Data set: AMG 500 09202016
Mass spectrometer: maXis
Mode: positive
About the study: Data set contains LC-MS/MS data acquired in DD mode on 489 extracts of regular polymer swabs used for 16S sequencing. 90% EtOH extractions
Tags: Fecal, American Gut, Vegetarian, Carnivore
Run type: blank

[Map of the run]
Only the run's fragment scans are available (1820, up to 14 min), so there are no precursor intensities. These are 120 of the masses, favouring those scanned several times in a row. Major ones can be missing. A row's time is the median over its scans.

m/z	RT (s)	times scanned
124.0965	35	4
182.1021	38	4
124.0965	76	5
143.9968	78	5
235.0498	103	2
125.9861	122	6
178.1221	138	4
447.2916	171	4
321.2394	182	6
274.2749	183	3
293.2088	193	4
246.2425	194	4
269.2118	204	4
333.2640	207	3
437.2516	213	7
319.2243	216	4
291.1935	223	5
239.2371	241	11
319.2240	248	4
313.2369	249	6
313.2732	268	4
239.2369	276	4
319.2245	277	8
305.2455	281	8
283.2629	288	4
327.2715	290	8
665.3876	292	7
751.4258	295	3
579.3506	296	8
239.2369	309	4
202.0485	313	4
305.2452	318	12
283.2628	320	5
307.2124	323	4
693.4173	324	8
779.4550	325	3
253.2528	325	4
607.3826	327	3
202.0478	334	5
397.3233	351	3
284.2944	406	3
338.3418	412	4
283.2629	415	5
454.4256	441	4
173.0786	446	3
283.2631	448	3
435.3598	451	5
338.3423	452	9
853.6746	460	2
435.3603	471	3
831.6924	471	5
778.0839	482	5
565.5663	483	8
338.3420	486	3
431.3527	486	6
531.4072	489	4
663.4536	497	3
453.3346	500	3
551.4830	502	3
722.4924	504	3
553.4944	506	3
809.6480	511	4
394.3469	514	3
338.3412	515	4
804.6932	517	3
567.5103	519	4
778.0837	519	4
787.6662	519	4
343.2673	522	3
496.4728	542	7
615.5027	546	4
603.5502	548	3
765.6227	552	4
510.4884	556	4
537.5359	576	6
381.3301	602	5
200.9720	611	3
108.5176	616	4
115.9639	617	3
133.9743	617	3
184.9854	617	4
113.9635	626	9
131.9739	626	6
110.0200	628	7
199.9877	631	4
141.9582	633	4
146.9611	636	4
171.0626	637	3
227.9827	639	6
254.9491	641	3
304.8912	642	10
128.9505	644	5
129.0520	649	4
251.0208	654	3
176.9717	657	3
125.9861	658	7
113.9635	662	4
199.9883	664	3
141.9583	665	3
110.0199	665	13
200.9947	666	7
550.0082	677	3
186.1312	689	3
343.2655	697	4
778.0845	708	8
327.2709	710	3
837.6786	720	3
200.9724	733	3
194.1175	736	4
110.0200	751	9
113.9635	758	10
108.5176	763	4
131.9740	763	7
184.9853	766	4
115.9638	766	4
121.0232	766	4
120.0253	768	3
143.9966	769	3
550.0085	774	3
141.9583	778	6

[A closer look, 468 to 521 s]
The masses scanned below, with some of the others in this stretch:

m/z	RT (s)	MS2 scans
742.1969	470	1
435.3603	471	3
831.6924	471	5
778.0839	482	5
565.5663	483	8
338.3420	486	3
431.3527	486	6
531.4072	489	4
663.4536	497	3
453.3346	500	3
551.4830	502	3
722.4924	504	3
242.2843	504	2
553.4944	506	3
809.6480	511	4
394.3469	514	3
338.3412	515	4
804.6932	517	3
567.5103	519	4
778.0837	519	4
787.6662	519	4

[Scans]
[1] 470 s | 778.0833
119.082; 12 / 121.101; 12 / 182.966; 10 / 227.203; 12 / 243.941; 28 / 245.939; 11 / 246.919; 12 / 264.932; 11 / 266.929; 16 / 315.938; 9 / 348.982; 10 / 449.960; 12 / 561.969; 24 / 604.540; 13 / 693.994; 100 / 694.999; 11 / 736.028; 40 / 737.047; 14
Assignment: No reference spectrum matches. Formula: undetermined. Low-mass fragments fit 121.101 C9H13+.

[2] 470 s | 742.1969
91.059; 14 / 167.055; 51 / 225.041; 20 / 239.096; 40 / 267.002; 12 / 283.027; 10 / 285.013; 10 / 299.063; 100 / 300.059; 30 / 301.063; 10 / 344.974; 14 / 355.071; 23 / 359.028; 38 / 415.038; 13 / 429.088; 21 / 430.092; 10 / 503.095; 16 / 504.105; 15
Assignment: Reads as siloxane background ion.

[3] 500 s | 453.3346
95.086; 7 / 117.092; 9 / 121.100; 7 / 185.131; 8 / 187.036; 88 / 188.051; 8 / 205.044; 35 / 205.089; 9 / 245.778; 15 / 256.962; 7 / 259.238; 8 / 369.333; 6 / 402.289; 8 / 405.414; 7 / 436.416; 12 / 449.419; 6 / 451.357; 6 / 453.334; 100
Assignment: Ion formula probably C30H45O3+. This scan alone may not settle the call. Some main peaks are unassigned, so the spectrum may be mixed.

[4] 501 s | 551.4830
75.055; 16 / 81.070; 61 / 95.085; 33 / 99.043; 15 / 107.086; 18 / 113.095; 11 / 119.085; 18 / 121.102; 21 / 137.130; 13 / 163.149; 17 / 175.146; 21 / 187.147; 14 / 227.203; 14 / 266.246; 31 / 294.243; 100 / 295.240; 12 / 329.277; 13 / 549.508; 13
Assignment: Ion formula probably C38H63O2+.

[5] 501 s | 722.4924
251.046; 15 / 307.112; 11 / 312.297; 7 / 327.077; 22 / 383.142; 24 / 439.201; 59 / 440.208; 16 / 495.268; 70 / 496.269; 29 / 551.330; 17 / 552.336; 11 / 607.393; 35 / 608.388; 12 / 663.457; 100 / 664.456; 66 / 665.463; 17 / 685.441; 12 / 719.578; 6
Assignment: Ion formula probably C44H69NO5P+.
Assigned peaks: 664.456 C42H65O4P+• | 608.388 C37H55NO4P+ | 552.336 C34H49O4P+• | 551.330 C34H48O4P+ | 495.268 C30H40O4P+ | 440.208 C26H33O4P+• | 439.201 C26H32O4P+ | 327.077 C18H16O4P+ | 307.112 C23H15O+ | 251.046 C12H12O4P+

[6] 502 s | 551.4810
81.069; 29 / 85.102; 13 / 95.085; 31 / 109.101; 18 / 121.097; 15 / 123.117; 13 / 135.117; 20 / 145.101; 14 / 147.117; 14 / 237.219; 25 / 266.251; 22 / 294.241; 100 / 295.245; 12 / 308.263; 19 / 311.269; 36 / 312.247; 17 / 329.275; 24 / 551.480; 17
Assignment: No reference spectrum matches. Formula: undetermined. Low-mass fragments fit 147.117 C11H15+, 145.101 C11H13+, 135.117 C10H15+, 123.117 C9H15+, 109.101 C8H13+, 95.085 C7H11+, 85.102 C6H13+, 81.069 C6H9+.

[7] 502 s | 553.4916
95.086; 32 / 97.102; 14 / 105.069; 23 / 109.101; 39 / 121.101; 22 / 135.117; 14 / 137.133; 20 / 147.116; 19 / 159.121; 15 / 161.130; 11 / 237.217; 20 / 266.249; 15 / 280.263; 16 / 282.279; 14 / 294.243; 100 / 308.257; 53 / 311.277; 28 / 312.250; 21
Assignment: Ion C33H65N2O4+, likely [M+H]+ of C33H64N2O4; structure open. This scan alone may not settle the call.
Assigned peaks: 308.257 C19H34NO2+ | 294.243 C18H32NO2+ | 282.279 C18H36NO+ | 280.263 C18H34NO+ | 266.249 C17H32NO+ | 147.116 C11H15+ | 135.117 C10H15+ | 121.101 C9H13+ | 109.101 C8H13+ | 105.069 C8H9+ | 95.086 C7H11+

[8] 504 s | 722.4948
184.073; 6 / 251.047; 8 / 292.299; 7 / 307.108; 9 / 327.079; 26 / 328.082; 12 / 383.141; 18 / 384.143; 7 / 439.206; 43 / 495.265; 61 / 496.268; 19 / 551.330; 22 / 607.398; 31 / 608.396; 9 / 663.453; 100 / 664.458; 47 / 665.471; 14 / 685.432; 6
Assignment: Ion formula probably C44H69NO5P+.
Assigned peaks: 665.471 C42H66O4P+ | 663.453 C42H64O4P+ | 551.330 C34H48O4P+ | 495.265 C30H40O4P+ | 307.108 C16H20O4P+ | 292.299 C20H38N+ | 251.047 C12H12O4P+ | 184.073 C5H15NO4P+

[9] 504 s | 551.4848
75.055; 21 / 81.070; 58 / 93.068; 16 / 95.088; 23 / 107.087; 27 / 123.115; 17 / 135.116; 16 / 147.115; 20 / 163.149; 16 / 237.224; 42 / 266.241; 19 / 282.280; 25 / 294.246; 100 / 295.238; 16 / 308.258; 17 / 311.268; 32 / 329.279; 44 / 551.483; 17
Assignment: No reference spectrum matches. Formula: undetermined. Low-mass fragments fit 135.116 C10H15+, 81.070 C6H9+, 75.055 C2H7N2O+.

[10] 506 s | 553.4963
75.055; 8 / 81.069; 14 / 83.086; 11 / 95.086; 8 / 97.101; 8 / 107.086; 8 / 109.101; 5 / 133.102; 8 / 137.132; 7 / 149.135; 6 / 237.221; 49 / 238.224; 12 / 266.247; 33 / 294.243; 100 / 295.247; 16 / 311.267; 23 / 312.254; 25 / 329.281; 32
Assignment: Ion C33H65N2O4+, likely [M+H]+ of C33H64N2O4; structure open.
Assigned peaks: 329.281 C18H37N2O3+ | 312.254 C18H34NO3+ | 311.267 C18H35N2O2+ | 294.243 C18H32NO2+ | 266.247 C17H32NO+ | 237.221 C16H29O+ | 137.132 C10H17+ | 133.102 C10H13+ | 109.101 C8H13+ | 97.101 C7H13+ | 95.086 C7H11+ | 83.086 C6H11+ | 81.069 C6H9+ | 75.055 C2H7N2O+

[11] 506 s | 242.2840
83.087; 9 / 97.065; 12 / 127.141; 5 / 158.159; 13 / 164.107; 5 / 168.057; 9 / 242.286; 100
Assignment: Ion formula probably C16H36N+.

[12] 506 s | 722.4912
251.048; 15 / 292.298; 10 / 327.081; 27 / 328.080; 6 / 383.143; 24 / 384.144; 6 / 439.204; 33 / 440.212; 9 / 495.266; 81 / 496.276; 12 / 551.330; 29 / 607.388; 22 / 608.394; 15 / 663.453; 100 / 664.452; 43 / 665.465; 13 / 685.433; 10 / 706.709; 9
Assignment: Ion formula probably C44H69NO5P+.
Assigned peaks: 665.465 C42H66O4P+ | 664.452 C41H63NO4P+ | 663.453 C42H64O4P+ | 608.394 C38H57O4P+• | 607.388 C38H56O4P+ | 551.330 C34H48O4P+ | 496.276 C30H41O4P+• | 495.266 C30H40O4P+ | 439.204 C26H32O4P+ | 292.298 C20H38N+

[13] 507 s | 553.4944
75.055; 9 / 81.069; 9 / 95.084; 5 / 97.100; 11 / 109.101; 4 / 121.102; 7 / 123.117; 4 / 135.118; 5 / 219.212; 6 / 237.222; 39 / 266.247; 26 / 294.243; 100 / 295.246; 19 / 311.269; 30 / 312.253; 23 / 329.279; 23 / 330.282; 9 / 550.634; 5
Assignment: Ion C33H65N2O4+, likely [M+H]+ of C33H64N2O4; structure open.
Assigned peaks: 329.279 C18H37N2O3+ | 312.253 C18H34NO3+ | 311.269 C18H35N2O2+ | 294.243 C18H32NO2+ | 266.247 C17H32NO+ | 237.222 C16H29O+ | 135.118 C10H15+ | 123.117 C9H15+ | 121.102 C9H13+ | 109.101 C8H13+ | 97.100 C7H13+ | 81.069 C6H9+ | 75.055 C2H7N2O+

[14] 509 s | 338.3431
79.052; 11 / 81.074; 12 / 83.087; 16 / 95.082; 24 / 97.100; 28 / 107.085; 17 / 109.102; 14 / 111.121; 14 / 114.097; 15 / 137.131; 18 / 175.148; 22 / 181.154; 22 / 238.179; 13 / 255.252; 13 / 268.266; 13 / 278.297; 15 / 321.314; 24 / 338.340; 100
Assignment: Ion C22H44NO+, likely [M+H]+ of C22H43NO; structure open.

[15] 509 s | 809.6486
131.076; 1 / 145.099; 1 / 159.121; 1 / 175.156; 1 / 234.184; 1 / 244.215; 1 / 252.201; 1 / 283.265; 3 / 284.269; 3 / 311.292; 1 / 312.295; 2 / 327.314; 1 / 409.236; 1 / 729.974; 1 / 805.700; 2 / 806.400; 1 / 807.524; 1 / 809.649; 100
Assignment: Ion formula probably C46H90NaO9+. This ion alone may not settle the call.

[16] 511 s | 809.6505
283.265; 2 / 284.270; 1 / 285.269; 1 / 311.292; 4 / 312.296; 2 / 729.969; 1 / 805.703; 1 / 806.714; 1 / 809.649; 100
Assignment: Ion formula probably C46H90NaO9+. This ion alone may not settle the call.

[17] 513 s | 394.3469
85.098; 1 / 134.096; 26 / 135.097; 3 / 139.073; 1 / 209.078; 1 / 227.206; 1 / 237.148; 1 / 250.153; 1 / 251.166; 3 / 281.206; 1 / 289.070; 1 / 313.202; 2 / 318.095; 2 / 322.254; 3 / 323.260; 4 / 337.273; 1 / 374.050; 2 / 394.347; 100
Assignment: [M+H]+ of C28H43N; best candidate, uncertain: DODPA, CC(C)(C)CC(C)(C)c1ccc(Nc2ccc(C(C)(C)CC(C)(C)C)cc2)cc1. This scan alone may not settle the call.
Assigned peaks: 394.347 C28H44N+ precursor | 323.260 C23H33N+• | 322.254 C23H32N+ | 134.096 C9H12N+
Structure candidates for C28H43N [M+H]+, most likely first: DODPA, CC(C)(C)CC(C)(C)c1ccc(Nc2ccc(C(C)(C)CC(C)(C)C)cc2)cc1 50% | CCC(C)CC(C)(C)c1ccc(Nc2ccc(C(C)(C)CC(C)(C)C)cc2)cc1 7% | not listed 43%

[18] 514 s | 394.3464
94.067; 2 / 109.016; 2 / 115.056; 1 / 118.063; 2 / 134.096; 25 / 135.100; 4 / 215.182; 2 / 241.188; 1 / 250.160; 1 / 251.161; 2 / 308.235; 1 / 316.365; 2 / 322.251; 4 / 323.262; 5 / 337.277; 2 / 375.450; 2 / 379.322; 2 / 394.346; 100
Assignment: [M+H]+ of C28H43N; best candidate, uncertain: DODPA, CC(C)(C)CC(C)(C)c1ccc(Nc2ccc(C(C)(C)CC(C)(C)C)cc2)cc1. Class: Benzene and substituted derivatives.
Assigned peaks: 394.346 C28H44N+ precursor | 323.262 C23H33N+• | 322.251 C23H32N+ | 308.235 C22H30N+ | 134.096 C9H12N+
Structure candidates for C28H43N [M+H]+, most likely first: DODPA, CC(C)(C)CC(C)(C)c1ccc(Nc2ccc(C(C)(C)CC(C)(C)C)cc2)cc1 54% | CCC(C)CC(C)(C)c1ccc(Nc2ccc(C(C)(C)CC(C)(C)C)cc2)cc1 7% | not listed 39%

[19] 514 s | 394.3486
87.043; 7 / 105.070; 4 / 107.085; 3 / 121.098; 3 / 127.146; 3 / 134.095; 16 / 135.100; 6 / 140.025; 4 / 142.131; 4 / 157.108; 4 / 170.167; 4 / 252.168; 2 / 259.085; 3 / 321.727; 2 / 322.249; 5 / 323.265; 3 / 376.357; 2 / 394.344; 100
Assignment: The ion is C28H44N+. This scan alone may not settle the call.

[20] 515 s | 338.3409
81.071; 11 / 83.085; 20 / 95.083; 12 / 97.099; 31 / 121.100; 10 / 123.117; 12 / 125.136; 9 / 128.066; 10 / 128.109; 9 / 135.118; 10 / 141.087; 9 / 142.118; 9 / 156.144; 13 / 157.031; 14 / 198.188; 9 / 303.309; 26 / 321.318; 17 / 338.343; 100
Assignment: The ion is C22H44NO+.

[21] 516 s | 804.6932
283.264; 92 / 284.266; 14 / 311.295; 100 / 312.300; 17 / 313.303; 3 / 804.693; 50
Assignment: Likely CCCCCCCCCCCCCCCCCC(=O)OCCOCCOCCOCCOCCOCCOC(=O)CCCCCCCCCCCCCCC or a close isomer (C46H90O9, [M+NH4]+).
Assigned peaks: 804.693 C46H94NO9+ precursor | 311.295 C20H39O2+ | 283.264 C18H35O2+

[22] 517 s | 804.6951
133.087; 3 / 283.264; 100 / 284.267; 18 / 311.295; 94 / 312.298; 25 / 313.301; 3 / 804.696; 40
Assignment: Likely CCCCCCCCCCCCCCCCCC(=O)OCCOCCOCCOCCOCCOCCOC(=O)CCCCCCCCCCCCCCC or a close isomer (C46H90O9, [M+NH4]+).
Assigned peaks: 804.696 C46H94NO9+ precursor | 311.295 C20H39O2+ | 283.264 C18H35O2+

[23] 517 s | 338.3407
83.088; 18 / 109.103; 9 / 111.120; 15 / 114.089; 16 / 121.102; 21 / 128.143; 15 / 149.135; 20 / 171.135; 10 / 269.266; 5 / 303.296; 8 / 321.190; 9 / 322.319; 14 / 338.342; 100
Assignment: Ion C22H44NO+, likely [M+H]+ of C22H43NO; structure open.

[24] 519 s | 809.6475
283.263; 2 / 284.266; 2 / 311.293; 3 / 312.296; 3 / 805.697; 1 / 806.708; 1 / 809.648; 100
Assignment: Ion formula probably C46H90NaO9+. This ion alone may not settle the call.

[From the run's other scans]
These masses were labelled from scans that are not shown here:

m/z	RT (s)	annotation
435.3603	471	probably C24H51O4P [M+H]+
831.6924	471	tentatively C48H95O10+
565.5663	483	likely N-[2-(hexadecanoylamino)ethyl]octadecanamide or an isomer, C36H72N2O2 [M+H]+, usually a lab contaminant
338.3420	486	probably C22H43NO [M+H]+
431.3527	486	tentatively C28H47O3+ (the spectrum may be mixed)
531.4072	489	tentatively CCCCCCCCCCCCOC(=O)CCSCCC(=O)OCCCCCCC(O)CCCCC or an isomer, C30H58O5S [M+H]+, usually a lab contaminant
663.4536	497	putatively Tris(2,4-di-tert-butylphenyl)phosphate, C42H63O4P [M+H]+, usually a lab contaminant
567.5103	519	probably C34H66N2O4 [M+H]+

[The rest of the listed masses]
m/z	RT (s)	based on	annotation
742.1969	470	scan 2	probably a siloxane background ion
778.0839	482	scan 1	not assigned
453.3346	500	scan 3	tentatively C30H45O3+ (the spectrum may be mixed)
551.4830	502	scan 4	tentatively C38H63O2+
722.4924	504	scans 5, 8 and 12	tentatively C44H69NO5P+
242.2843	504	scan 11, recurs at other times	tentatively C16H36N+ (perhaps background, or a peak's tail)
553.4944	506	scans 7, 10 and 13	probably C33H64N2O4 [M+H]+
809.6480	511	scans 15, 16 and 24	tentatively C46H90NaO9+
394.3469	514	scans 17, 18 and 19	tentatively DODPA, C28H43N [M+H]+, usually a lab contaminant
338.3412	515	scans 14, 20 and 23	probably C22H43NO [M+H]+
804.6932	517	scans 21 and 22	likely CCCCCCCCCCCCCCCCCC(=O)OCCOCCOCCOCCOCCOCCOC(=O)CCCCCCCCCCCCCCC or an isomer, C46H90O9 [M+NH4]+, usually a lab contaminant
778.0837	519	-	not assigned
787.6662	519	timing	probably [M+H]+ of the molecule that gives 804.6932 (C46H90O9), usually a lab contaminant

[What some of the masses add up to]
- At 517 s, 2 masses probably come from one molecule, likely CCCCCCCCCCCCCCCCCC(=O)OCCOCCOCCOCCOCCOCCOC(=O)CCCCCCCCCCCCCCC or an isomer (C46H90O9), usually a lab contaminant: 804.6932 [M+NH4]+ and 787.6662 [M+H]+.